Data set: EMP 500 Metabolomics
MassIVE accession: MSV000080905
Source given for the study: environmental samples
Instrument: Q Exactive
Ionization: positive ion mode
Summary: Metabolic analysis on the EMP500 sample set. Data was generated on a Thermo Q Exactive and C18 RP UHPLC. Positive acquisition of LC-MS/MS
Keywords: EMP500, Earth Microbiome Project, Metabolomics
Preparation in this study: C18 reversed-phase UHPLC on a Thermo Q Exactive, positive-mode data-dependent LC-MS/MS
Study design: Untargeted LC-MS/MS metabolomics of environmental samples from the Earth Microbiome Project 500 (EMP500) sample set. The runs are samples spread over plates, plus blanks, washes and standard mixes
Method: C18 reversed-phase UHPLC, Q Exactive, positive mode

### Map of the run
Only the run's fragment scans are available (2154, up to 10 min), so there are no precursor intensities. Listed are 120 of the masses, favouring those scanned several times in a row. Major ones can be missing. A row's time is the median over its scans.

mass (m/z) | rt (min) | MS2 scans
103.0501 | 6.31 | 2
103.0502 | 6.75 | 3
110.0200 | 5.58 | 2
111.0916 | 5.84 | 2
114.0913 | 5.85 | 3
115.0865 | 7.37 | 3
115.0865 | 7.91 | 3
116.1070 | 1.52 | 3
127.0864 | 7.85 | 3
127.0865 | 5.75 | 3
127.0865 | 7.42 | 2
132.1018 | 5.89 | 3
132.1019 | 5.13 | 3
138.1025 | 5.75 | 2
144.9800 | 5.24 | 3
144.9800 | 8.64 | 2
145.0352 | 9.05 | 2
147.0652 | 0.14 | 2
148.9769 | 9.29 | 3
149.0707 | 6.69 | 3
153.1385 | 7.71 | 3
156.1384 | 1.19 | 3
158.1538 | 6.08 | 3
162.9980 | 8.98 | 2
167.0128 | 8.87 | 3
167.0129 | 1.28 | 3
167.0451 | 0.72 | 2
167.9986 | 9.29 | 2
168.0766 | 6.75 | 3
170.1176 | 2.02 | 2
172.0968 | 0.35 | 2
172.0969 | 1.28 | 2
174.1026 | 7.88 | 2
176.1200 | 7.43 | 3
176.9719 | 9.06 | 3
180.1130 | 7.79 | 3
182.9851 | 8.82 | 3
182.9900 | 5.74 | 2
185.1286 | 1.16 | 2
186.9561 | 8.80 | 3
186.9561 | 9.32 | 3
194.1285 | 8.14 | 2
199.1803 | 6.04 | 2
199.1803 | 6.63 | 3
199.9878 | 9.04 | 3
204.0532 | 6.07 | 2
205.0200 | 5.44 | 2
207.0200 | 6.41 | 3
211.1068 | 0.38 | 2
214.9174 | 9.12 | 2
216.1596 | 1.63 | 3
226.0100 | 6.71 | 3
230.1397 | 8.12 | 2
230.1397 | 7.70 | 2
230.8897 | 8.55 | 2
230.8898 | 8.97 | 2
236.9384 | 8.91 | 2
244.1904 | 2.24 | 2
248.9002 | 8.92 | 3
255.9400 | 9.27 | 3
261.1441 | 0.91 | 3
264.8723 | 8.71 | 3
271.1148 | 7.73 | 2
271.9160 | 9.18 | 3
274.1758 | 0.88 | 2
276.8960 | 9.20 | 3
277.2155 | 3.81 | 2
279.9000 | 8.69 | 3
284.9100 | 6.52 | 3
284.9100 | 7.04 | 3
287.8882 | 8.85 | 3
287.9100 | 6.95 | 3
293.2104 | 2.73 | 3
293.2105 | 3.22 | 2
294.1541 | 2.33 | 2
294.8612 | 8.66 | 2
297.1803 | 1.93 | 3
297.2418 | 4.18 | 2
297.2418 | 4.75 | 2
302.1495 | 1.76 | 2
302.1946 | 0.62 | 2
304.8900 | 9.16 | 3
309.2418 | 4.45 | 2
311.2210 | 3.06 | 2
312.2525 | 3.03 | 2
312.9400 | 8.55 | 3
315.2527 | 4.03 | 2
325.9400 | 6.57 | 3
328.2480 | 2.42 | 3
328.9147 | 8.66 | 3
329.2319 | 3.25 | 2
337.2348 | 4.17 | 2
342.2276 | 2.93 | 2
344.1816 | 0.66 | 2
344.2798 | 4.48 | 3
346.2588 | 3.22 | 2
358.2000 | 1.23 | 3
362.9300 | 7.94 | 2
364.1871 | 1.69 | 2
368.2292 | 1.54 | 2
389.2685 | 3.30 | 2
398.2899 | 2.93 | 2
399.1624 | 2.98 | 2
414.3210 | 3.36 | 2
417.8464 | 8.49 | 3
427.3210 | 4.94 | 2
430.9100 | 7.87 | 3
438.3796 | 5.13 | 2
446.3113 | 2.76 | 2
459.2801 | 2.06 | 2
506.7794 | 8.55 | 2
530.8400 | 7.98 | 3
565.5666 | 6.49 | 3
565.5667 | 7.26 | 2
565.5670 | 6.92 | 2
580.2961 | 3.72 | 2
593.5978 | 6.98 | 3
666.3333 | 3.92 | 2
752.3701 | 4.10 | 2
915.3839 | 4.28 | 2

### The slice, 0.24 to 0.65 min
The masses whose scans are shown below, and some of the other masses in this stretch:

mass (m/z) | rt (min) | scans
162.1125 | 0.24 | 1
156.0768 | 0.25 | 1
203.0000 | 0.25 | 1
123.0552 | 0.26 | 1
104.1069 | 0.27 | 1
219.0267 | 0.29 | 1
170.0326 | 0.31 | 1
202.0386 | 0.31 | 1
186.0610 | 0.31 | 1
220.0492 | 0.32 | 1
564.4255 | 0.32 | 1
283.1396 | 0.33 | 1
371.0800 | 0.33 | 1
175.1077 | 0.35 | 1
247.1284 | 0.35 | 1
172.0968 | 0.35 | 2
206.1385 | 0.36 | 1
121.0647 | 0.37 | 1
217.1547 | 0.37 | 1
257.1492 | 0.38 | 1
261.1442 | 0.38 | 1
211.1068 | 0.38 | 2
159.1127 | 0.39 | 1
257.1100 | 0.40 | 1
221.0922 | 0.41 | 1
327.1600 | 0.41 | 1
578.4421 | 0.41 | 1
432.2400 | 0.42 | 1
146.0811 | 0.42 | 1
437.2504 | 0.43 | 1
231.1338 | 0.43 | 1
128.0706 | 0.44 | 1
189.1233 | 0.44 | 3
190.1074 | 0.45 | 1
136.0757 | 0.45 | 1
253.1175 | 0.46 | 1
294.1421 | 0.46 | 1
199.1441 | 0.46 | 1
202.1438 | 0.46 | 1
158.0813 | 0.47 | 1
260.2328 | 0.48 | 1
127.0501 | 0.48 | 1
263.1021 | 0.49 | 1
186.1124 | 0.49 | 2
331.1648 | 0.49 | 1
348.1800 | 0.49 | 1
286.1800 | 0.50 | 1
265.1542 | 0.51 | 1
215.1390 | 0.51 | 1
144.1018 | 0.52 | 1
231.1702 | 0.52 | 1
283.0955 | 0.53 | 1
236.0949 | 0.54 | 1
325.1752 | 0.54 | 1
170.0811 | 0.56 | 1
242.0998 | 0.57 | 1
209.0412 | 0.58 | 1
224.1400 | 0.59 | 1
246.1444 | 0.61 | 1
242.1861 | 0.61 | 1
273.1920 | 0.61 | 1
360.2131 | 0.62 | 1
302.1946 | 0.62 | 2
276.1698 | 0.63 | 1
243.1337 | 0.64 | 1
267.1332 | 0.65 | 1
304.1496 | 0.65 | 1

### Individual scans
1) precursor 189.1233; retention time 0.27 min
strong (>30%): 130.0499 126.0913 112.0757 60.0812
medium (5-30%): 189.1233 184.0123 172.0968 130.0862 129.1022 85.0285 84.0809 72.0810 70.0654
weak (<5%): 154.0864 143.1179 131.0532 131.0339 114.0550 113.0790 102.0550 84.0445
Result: Ion formula C8H17N2O3+; adduct and structure open. (p = 1.00).
Peaks:
60.0812 = C3H10N+
70.0654 = C4H8N+
72.0810 = C4H10N+
84.0809 = C5H10N+
85.0285 = C4H5O2+
102.0550 = C4H8NO2+ (C4H9NO lost)
112.0757 = C6H10NO+ (C2H7NO2 lost)
126.0913 = C7H12NO+ (CH5NO2 lost)
129.1022 = C6H13N2O+ (C2H4O2 lost)
130.0499 = C5H8NO3+ (C3H9N lost)
130.0862 = C6H12NO2+ (C2H5NO lost)
172.0968 = C8H14NO3+ (NH3 lost)
189.1233 = C8H17N2O3+ (precursor)

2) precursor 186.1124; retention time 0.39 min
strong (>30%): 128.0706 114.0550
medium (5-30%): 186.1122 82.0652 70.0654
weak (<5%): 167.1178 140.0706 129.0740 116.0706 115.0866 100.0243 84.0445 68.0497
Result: Ion formula C9H16NO3+; adduct and structure open. (p = 1.00). Likely class: Carboxylic acids and derivatives.
Peaks:
68.0497 = C4H6N+
70.0654 = C4H8N+
82.0652 = C5H8N+
114.0550 = C5H8NO2+ (C4H8O lost)
128.0706 = C6H10NO2+ (C3H6O lost)
186.1122 = C9H16NO3+ (precursor)

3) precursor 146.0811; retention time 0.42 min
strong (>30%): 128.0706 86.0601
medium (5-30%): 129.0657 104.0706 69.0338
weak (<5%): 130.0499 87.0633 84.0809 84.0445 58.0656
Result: [M+H]+ of C6H11NO3, probably 4-acetamidobutanoate, CC(=O)NCCCC(=O)O. (p = 0.73).
Possible structures for C6H11NO3 [M+H]+ (probability):
4-acetamidobutanoate, CC(=O)NCCCC(=O)O (73%)
not listed (27%)
Peaks:
69.0338 = C4H5O+ (C2H7NO2 lost)
86.0601 = C4H8NO+ (C2H4O2 lost)
104.0706 = C4H10NO2+ (C2H2O lost)
128.0706 = C6H10NO2+ (H2O lost)

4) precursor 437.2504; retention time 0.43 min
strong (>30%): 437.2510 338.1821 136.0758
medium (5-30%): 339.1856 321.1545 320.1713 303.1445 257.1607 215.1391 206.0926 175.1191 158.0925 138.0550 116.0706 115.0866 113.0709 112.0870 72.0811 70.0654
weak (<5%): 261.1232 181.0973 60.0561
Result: C20H33N6O5+; most likely C20H32N6O5 as [M+H]+. No structure assigned. (p = 0.77).
Possible structures for C20H32N6O5 [M+H]+ (probability):
Val-Tyr-Arg, CC(C)C(N)C(=O)NC(Cc1ccc(O)cc1)C(=O)NC(CCCN=C(N)N)C(=O)O (21%)
Tyr-Arg-Val, CC(C)C(NC(=O)C(CCCN=C(N)N)NC(=O)C(N)Cc1ccc(O)cc1)C(=O)O (8%)
Tyr-Val-Arg, CC(C)C(NC(=O)C(N)Cc1ccc(O)cc1)C(=O)NC(CCCN=C(N)N)C(=O)O (7%)
CCCC(NC(=O)C(N)Cc1ccc(O)cc1)C(=O)NC(CCCNC(=N)N)C(=O)O (in silico) (3%)
not listed (61%)
Peaks:
70.0654 = C4H8N+
72.0811 = C4H10N+
112.0870 = C5H10N3+
113.0709 = C5H9N2O+
115.0866 = C5H11N2O+
116.0706 = C5H10NO2+
136.0758 = C8H10NO+
138.0550 = C7H8NO2+
158.0925 = C6H12N3O2+
175.1191 = C6H15N4O2+
181.0973 = C9H13N2O2+
206.0926 = C10H12N3O2+
215.1391 = C10H19N2O3+
257.1607 = C11H21N4O3+
303.1445 = C15H19N4O3+
320.1713 = C15H22N5O3+
321.1545 = C15H21N4O4+
338.1821 = C15H24N5O4+ (C5H9NO lost)
437.2510 = C20H33N6O5+ (precursor)

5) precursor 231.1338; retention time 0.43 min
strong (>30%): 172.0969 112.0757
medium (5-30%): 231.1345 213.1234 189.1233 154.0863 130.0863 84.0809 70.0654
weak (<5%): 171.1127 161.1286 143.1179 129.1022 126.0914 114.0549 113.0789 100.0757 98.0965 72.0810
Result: C10H19N2O4+; most likely C10H18N2O4 as [M+H]+. No structure assigned. (p = 0.94). Likely class: Carboxylic acids and derivatives.
Peaks:
70.0654 = C4H8N+
84.0809 = C5H10N+
112.0757 = C6H10NO+
130.0863 = C6H12NO2+
143.1179 = C7H15N2O+ (C3H4O3 lost)
154.0863 = C8H12NO2+ (C2H7NO2 lost)
172.0969 = C8H14NO3+ (C2H5NO lost)
189.1233 = C8H17N2O3+ (C2H2O lost)
213.1234 = C10H17N2O3+ (H2O lost)
231.1345 = C10H19N2O4+ (precursor)

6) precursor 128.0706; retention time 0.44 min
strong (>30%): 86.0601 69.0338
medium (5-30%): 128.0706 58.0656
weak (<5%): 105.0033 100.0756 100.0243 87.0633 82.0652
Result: Appears at about the same time as scan 3, and together they fit one molecule, C6H11NO3, as [M+H]+ there and [M+H-H2O]+ here. So this ion is probably C6H10NO2+.
Peaks:
58.0656 = C3H8N+ (C3H2O2 lost)
69.0338 = C4H5O+ (C2H5NO lost)
86.0601 = C4H8NO+ (C2H2O lost)
128.0706 = C6H10NO2+ (precursor)

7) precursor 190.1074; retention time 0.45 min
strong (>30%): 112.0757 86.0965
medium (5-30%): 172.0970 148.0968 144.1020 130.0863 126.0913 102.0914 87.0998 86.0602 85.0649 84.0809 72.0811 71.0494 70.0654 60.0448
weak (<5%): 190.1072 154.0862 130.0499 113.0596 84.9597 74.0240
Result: Ion formula C8H16NO4+; adduct and structure open. (p = 1.00).
Peaks:
60.0448 = C2H6NO+
70.0654 = C4H8N+
71.0494 = C4H7O+
72.0811 = C4H10N+
84.0809 = C5H10N+
85.0649 = C5H9O+
86.0602 = C4H8NO+
86.0965 = C5H12N+
102.0914 = C5H12NO+ (C3H4O3 lost)
112.0757 = C6H10NO+ (C2H6O3 lost)
126.0913 = C7H12NO+ (CH2O2 + H2O lost)
130.0863 = C6H12NO2+ (C2H4O2 lost)
144.1020 = C7H14NO2+ (CH2O2 lost)
148.0968 = C6H14NO3+ (C2H2O lost)
172.0970 = C8H14NO3+ (H2O lost)
190.1072 = C8H16NO4+ (precursor)

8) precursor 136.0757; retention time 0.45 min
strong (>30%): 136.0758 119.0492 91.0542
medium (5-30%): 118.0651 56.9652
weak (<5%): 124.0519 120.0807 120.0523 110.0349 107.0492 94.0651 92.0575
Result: Ion formula C8H10NO+; adduct and structure open. (p = 1.00).
Peaks:
91.0542 = C7H7+ (CH3NO lost)
94.0651 = C6H8N+ (C2H2O lost)
118.0651 = C8H8N+ (H2O lost)
119.0492 = C8H7O+ (NH3 lost)
136.0758 = C8H10NO+ (precursor)

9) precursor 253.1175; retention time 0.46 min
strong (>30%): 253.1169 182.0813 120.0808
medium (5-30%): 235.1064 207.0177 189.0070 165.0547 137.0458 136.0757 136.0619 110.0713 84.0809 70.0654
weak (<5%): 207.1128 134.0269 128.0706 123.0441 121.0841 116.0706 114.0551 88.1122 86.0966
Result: [M+H]+ of C12H16N2O4; a weak lead is H-Phe-Ser-OH, NC(Cc1ccccc1)C(=O)NC(CO)C(=O)O or something close to it. (p = 0.52). Likely class: Carboxylic acids and derivatives.
Possible structures for C12H16N2O4 [M+H]+ (probability):
H-Phe-Ser-OH, NC(Cc1ccccc1)C(=O)NC(CO)C(=O)O (40%)
CC(N)C(=O)NC(Cc1ccc(O)cc1)C(=O)O (7%)
not listed (53%)
Peaks:
70.0654 = C4H8N+
84.0809 = C5H10N+
114.0551 = C5H8NO2+
120.0808 = C8H10N+
136.0757 = C8H10NO+
165.0547 = C9H9O3+ (C3H8N2O lost)
182.0813 = C9H12NO3+ (C3H5NO lost)
207.1128 = C11H15N2O2+ (CH2O2 lost)
253.1169 = C12H17N2O4+ (precursor)

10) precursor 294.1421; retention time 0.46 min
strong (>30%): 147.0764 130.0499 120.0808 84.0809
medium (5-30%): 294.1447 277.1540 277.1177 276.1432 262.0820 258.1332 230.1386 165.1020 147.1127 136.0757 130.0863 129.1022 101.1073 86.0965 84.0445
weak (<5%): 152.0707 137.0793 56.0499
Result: C14H20N3O4+; most likely C14H19N3O4 as [M+H]+. No structure assigned. (p = 0.75).
Peaks:
56.0499 = C3H6N+
84.0445 = C4H6NO+
84.0809 = C5H10N+
86.0965 = C5H12N+
101.1073 = C5H13N2+
120.0808 = C8H10N+
129.1022 = C6H13N2O+
130.0499 = C5H8NO3+
130.0863 = C6H12NO2+
136.0757 = C8H10NO+
147.0764 = C5H11N2O3+
147.1127 = C6H15N2O2+
152.0707 = C8H10NO2+
165.1020 = C9H13N2O+
277.1177 = C14H17N2O4+ (NH3 lost)
294.1447 = C14H20N3O4+ (precursor)

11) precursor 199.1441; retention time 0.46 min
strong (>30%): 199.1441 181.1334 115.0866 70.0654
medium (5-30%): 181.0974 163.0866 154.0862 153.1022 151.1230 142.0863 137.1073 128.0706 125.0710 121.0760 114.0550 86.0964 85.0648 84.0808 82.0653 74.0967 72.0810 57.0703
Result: Ion formula C10H19N2O2+; adduct and structure open. (p = 0.99).
Peaks:
57.0703 = C4H9+
70.0654 = C4H8N+
72.0810 = C4H10N+
74.0967 = C4H12N+
82.0653 = C5H8N+
84.0808 = C5H10N+
85.0648 = C5H9O+
86.0964 = C5H12N+
114.0550 = C5H8NO2+ (C5H11N lost)
115.0866 = C5H11N2O+ (C5H8O lost)
121.0760 = C7H9N2+
125.0710 = C6H9N2O+ (C4H10O lost)
128.0706 = C6H10NO2+ (C4H9N lost)
137.1073 = C8H13N2+ (C2H6O2 lost)
142.0863 = C7H12NO2+ (C3H7N lost)
151.1230 = C9H15N2+ (CH4O2 lost)
153.1022 = C8H13N2O+ (C2H6O lost)
154.0862 = C8H12NO2+ (C2H7N lost)
181.1334 = C10H17N2O+ (H2O lost)
199.1441 = C10H19N2O2+ (precursor)

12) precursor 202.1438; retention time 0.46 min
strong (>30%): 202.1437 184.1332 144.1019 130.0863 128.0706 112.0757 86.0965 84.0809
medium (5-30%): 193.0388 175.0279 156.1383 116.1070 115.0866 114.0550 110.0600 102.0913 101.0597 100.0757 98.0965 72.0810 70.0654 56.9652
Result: C10H20NO3+; most likely C10H19NO3 as [M+H]+. No structure assigned. (p = 0.77).
Possible structures for C10H19NO3 [M+H]+ (probability):
CC(=O)CC(C)NC(C(=O)O)C(C)C (24%)
not listed (76%)
Peaks:
70.0654 = C4H8N+
72.0810 = C4H10N+
84.0809 = C5H10N+
86.0965 = C5H12N+
98.0965 = C6H12N+
100.0757 = C5H10NO+
101.0597 = C5H9O2+
102.0913 = C5H12NO+
110.0600 = C6H8NO+
112.0757 = C6H10NO+ (C4H10O2 lost)
114.0550 = C5H8NO2+ (C5H12O lost)
116.1070 = C6H14NO+ (C4H6O2 lost)
128.0706 = C6H10NO2+ (C4H10O lost)
130.0863 = C6H12NO2+ (C4H8O lost)
144.1019 = C7H14NO2+ (C3H6O lost)
156.1383 = C9H18NO+ (CH2O2 lost)
184.1332 = C10H18NO2+ (H2O lost)
202.1437 = C10H20NO3+ (precursor)

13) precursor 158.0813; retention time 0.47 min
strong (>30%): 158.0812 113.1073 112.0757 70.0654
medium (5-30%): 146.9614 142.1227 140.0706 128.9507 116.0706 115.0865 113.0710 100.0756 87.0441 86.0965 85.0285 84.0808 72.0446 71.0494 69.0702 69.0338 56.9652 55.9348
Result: Ion formula C7H12NO3+; adduct and structure open. (p = 1.00).
Possible structures for C7H11NO3 [M+H]+ (probability):
N-acetylproline, CC(=O)N1CCCC1C(=O)O (22%)
1,2-dihydroxy-1,2,5,6,7,8-hexahydropyrrolizin-3-one, O=C1C(O)C(O)C2CCCN12 (4%)
(1-acetylpyrrolidin-2-yl) formate, CC(=O)N1CCCC1OC=O (4%)
not listed (70%)
Peaks:
69.0338 = C4H5O+ (C3H7NO2 lost)
69.0702 = C5H9+ (C2H3NO3 lost)
70.0654 = C4H8N+ (C3H4O3 lost)
71.0494 = C4H7O+ (C3H5NO2 lost)
72.0446 = C3H6NO+ (C4H6O2 lost)
84.0808 = C5H10N+ (C2H2O3 lost)
85.0285 = C4H5O2+ (C3H7NO lost)
86.0965 = C5H12N+ (C2O3 lost)
87.0441 = C4H7O2+ (C3H5NO lost)
100.0756 = C5H10NO+ (C2H2O2 lost)
112.0757 = C6H10NO+ (CH2O2 lost)
116.0706 = C5H10NO2+ (C2H2O lost)
140.0706 = C7H10NO2+ (H2O lost)
158.0812 = C7H12NO3+ (precursor)

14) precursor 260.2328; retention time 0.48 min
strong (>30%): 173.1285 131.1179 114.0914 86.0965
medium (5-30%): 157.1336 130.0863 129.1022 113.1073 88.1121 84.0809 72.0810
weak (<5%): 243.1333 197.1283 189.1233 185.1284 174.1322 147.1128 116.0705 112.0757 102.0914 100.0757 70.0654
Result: By mass alone: 157.1336 C8H17N2O+, 130.0863 C6H12NO2+, 114.0914 C6H12NO+, 113.1073 C6H13N2+, 88.1121 C5H14N+, 86.0965 C5H12N+, 84.0809 C5H10N+, 72.0810 C4H10N+. Often a marker: 86.0965 (leucine or isoleucine immonium), 84.0809 (lysine or pipecolate immonium); isomers are possible. Ranked ion formulas (unconfirmed): C13H30N3O2+ 0.27. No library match.

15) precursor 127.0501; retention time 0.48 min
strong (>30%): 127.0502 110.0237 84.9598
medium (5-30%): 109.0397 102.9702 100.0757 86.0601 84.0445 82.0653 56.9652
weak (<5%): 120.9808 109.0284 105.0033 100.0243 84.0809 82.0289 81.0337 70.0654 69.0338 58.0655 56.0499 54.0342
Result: [M+H]+ of C5H6N2O2, probably Thymine, Cc1cnc(O)nc1O.

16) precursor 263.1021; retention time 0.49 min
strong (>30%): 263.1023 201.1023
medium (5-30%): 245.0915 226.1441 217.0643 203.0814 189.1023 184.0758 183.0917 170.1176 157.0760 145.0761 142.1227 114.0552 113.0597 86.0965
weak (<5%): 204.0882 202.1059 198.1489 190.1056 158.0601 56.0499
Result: Best ion formula, uncertain: C13H15N2O4+. The call may need more than this one scan. (p = 0.60).
Peaks:
56.0499 = C3H6N+
113.0597 = C6H9O2+
114.0552 = C5H8NO2+
145.0761 = C9H9N2+
157.0760 = C10H9N2+
158.0601 = C10H8NO+
183.0917 = C12H11N2+ (CH4O4 lost)
184.0758 = C12H10NO+ (CH5NO3 lost)
189.1023 = C11H13N2O+ (C2H2O3 lost)
201.1023 = C12H13N2O+ (CH2O3 lost)
203.0814 = C11H11N2O2+ (C2H4O2 lost)
245.0915 = C13H13N2O3+ (H2O lost)
263.1023 = C13H15N2O4+ (precursor)

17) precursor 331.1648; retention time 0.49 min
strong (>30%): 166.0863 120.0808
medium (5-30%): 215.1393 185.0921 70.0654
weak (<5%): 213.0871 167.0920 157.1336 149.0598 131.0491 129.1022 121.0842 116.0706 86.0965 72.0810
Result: Ion formula C18H23N2O4+; adduct and structure open. (p = 1.00). Likely class: Carboxylic acids and derivatives.
Peaks:
70.0654 = C4H8N+
72.0810 = C4H10N+
116.0706 = C5H10NO2+
120.0808 = C8H10N+
166.0863 = C9H12NO2+
185.0921 = C8H13N2O3+
215.1393 = C10H19N2O3+

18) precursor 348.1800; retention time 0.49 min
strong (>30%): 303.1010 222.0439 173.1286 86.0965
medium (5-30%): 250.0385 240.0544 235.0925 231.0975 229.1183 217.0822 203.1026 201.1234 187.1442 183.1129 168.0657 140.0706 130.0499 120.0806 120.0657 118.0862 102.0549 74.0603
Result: Best ion formula, uncertain: C19H26NO5+. Some main peaks are unassigned, so the spectrum may be mixed.

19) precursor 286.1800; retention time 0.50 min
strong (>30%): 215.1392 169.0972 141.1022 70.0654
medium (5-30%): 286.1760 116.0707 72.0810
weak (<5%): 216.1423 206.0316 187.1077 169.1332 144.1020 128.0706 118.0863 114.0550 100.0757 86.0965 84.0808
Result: By mass alone: 116.0707 C5H10NO2+, 72.0810 C4H10N+, 70.0654 C4H8N+. Often a marker: 70.0654 (proline immonium); isomers are possible. No formula scored well. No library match.

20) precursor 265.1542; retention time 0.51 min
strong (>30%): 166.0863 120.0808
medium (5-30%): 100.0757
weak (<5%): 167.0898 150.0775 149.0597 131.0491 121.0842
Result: [M+H]+ of C14H20N2O3; a weak lead is 2-(5-aminopentanoylamino)-3-phenylpropanoic acid, NCCCCC(=O)NC(Cc1ccccc1)C(=O)O or something close to it. (p = 0.52). Likely class: Carboxylic acids and derivatives.
Possible structures for C14H20N2O3 [M+H]+ (probability):
2-(5-aminopentanoylamino)-3-phenylpropanoic acid, NCCCCC(=O)NC(Cc1ccccc1)C(=O)O (24%)
2-(4-aminopentanoylamino)-3-phenylpropanoic acid, CC(N)CCC(=O)NC(Cc1ccccc1)C(=O)O (11%)
2-[(4-amino-2-methylbutanoyl)amino]-3-phenylpropanoic acid, CC(CCN)C(=O)NC(Cc1ccccc1)C(=O)O (4%)
not listed (61%)
Peaks:
100.0757 = C5H10NO+
120.0808 = C8H10N+
166.0863 = C9H12NO2+ (C5H9NO lost)

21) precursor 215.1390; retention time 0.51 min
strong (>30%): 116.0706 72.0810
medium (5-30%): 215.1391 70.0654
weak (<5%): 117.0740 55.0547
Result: Valylproline, C10H18N2O3, [M+H]+, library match (level 2). SMILES C(C)(C)C(N)C(=O)N1CCCC1C(=O)O. Compound class: Organic acids and derivatives / Carboxylic acids and derivatives.
Peaks:
55.0547 = C4H7+
70.0654 = C4H8N+ pyrrolinium (proline/pyrrolidine immonium)
72.0810 = C4H10N+ valine immonium
116.0706 = C5H10NO2+ (C5H9NO lost)
215.1391 = C10H19N2O3+ (precursor)

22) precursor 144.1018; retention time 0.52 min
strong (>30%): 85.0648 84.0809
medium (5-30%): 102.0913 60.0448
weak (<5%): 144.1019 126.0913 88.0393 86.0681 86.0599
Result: Ion formula C7H14NO2+; adduct and structure open. (p = 0.99).
Peaks:
60.0448 = C2H6NO+ (C5H8O lost)
84.0809 = C5H10N+ (C2H4O2 lost)
85.0648 = C5H9O+ (C2H5NO lost)
102.0913 = C5H12NO+ (C2H2O lost)
144.1019 = C7H14NO2+ (precursor)

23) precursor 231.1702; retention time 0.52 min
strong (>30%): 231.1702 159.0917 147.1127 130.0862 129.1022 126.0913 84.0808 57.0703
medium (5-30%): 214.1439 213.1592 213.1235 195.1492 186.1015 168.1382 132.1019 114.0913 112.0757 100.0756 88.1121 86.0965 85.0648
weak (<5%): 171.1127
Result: C11H23N2O3+; most likely C11H22N2O3 as [M+H]+. No structure assigned. (p = 0.94). Likely class: Carboxylic acids and derivatives.
Possible structures for C11H22N2O3 [M+H]+ (probability):
6-amino-2-(3-methylbutanoylamino)hexanoic acid, CC(C)CC(=O)NC(CCCCN)C(=O)O (12%)
Lys-C5:0, CCCCC(=O)NC(CCCCN)C(=O)O (in silico) (12%)
2-amino-6-(pentanoylamino)hexanoic acid, CCCCC(=O)NCCCCC(N)C(=O)O (in silico) (3%)
not listed (73%)
Peaks:
57.0703 = C4H9+
84.0808 = C5H10N+
85.0648 = C5H9O+
86.0965 = C5H12N+
88.1121 = C5H14N+
100.0756 = C5H10NO+
112.0757 = C6H10NO+
114.0913 = C6H12NO+
126.0913 = C7H12NO+
129.1022 = C6H13N2O+
130.0862 = C6H12NO2+
132.1019 = C6H14NO2+ (C5H9NO lost)
147.1127 = C6H15N2O2+ (C5H8O lost)
168.1382 = C10H18NO+ (CH5NO2 lost)
171.1127 = C8H15N2O2+ (C3H8O lost)
195.1492 = C11H19N2O+ (2 H2O lost)
213.1592 = C11H21N2O2+ (H2O lost)
214.1439 = C11H20NO3+ (NH3 lost)
231.1702 = C11H23N2O3+ (precursor)

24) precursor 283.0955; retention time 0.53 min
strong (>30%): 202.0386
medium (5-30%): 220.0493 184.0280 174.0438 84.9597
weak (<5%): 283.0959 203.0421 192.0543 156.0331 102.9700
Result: Likely calcium adduct ion: CaC11H19N2O4+. (p = 0.77)

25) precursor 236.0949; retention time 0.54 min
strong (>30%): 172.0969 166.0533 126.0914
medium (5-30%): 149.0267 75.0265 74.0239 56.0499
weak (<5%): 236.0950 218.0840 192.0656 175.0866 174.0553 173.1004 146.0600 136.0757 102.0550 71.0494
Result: C9H18NO4S+; most likely C9H17NO4S as [M+H]+. No structure assigned. (p = 0.99). Likely class: Carboxylic acids and derivatives.
Peaks:
56.0499 = C3H6N+
74.0239 = C2H4NO2+
75.0265 = C3H7S+
126.0914 = C7H12NO+
136.0757 = C8H10NO+
146.0600 = C9H8NO+
149.0267 = C5H9O3S+ (C4H9NO lost)
166.0533 = C5H12NO3S+ (C4H6O lost)
172.0969 = C8H14NO3+ (CH4OS lost)
236.0950 = C9H18NO4S+ (precursor)

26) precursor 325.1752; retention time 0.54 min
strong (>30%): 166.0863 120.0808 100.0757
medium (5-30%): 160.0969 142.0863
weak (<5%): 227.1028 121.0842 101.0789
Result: Best ion formula, uncertain: C16H25N2O5+. Another ion of the same compound would help confirm this. (p = 0.54).
Peaks:
100.0757 = C5H10NO+
120.0808 = C8H10N+
142.0863 = C7H12NO2+
160.0969 = C7H14NO3+
166.0863 = C9H12NO2+

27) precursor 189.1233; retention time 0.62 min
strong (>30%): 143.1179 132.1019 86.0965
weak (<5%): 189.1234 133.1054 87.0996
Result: C8H17N2O3+; most likely C8H16N2O3 as [M+H]+. No structure assigned. (p = 0.98). Likely class: Carboxylic acids and derivatives.
Possible structures for C8H16N2O3 [M+H]+ (probability):
Gly-Ile, CCC(C)C(NC(=O)CN)C(=O)O (16%)
Gly-Leu, CC(C)CC(NC(=O)CN)C(=O)O (12%)
not listed (72%)
Peaks:
86.0965 = C5H12N+
132.1019 = C6H14NO2+ (C2H3NO lost)
143.1179 = C7H15N2O+ (CH2O2 lost)
189.1234 = C8H17N2O3+ (precursor)

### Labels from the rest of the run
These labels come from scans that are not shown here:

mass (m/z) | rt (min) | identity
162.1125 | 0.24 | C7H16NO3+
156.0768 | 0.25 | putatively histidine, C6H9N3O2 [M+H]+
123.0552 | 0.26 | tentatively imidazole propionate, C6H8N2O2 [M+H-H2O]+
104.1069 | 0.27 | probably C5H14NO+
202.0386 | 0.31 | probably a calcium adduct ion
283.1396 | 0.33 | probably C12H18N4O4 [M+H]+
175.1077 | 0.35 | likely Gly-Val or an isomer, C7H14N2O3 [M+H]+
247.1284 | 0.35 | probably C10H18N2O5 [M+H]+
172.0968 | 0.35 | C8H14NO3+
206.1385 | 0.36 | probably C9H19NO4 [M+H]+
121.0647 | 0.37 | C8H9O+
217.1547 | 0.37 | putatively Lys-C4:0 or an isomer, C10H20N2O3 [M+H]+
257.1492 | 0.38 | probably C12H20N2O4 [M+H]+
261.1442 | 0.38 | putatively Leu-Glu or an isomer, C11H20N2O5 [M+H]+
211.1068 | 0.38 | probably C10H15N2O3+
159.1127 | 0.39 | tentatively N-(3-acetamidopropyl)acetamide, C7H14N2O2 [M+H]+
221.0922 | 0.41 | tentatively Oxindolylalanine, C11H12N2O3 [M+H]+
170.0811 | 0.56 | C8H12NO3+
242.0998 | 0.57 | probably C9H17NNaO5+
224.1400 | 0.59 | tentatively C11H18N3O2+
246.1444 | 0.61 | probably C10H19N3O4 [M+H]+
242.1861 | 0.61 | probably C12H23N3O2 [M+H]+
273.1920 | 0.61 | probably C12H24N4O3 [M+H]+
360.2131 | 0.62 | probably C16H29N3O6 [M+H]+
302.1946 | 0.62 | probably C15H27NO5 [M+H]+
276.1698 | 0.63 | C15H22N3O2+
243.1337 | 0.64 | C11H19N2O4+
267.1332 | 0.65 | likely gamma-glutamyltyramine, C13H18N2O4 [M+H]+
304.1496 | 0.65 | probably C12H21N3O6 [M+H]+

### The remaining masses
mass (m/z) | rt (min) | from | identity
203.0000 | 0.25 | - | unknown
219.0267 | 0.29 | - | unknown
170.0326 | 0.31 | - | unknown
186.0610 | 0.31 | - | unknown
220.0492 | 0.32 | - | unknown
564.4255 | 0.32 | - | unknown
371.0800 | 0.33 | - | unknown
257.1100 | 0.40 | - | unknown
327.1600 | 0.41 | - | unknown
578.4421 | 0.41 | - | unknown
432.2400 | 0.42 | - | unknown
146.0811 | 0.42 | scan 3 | likely 4-acetamidobutanoate, C6H11NO3 [M+H]+
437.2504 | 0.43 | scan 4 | probably C20H32N6O5 [M+H]+
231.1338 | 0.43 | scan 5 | probably C10H18N2O4 [M+H]+
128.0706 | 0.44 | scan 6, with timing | probably [M+H-H2O]+ of the molecule that gives 146.0811 (likely 4-acetamidobutanoate)
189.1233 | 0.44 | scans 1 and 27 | probably C8H16N2O3 [M+H]+
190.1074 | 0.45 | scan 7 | C8H16NO4+
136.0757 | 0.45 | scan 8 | C8H10NO+
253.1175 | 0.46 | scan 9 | tentatively H-Phe-Ser-OH or an isomer, C12H16N2O4 [M+H]+
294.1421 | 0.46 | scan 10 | probably C14H19N3O4 [M+H]+
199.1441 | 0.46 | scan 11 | C10H19N2O2+
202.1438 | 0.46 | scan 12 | probably C10H19NO3 [M+H]+
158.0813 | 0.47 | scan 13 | C7H12NO3+
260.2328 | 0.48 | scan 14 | unknown
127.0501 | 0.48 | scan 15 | likely Thymine, C5H6N2O2 [M+H]+
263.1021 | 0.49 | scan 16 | tentatively C13H15N2O4+
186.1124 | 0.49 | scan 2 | C9H16NO3+
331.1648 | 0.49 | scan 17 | C18H23N2O4+
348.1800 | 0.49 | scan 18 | tentatively C19H26NO5+ (the spectrum may be mixed)
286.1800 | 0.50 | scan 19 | unknown
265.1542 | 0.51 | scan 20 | tentatively 2-(5-aminopentanoylamino)-3-phenylpropanoic acid or an isomer, C14H20N2O3 [M+H]+
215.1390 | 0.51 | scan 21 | putatively Valylproline, C10H18N2O3 [M+H]+
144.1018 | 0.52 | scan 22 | C7H14NO2+
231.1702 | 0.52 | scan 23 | probably C11H22N2O3 [M+H]+
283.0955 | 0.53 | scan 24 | probably a calcium adduct ion
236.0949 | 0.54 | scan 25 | probably C9H17NO4S [M+H]+
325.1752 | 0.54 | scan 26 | tentatively C16H25N2O5+
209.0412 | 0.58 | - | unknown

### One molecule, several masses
- At 0.42 min, 2 masses probably come from one molecule, likely 4-acetamidobutanoate (C6H11NO3): 146.0811 [M+H]+ and 128.0706 [M+H-H2O]+.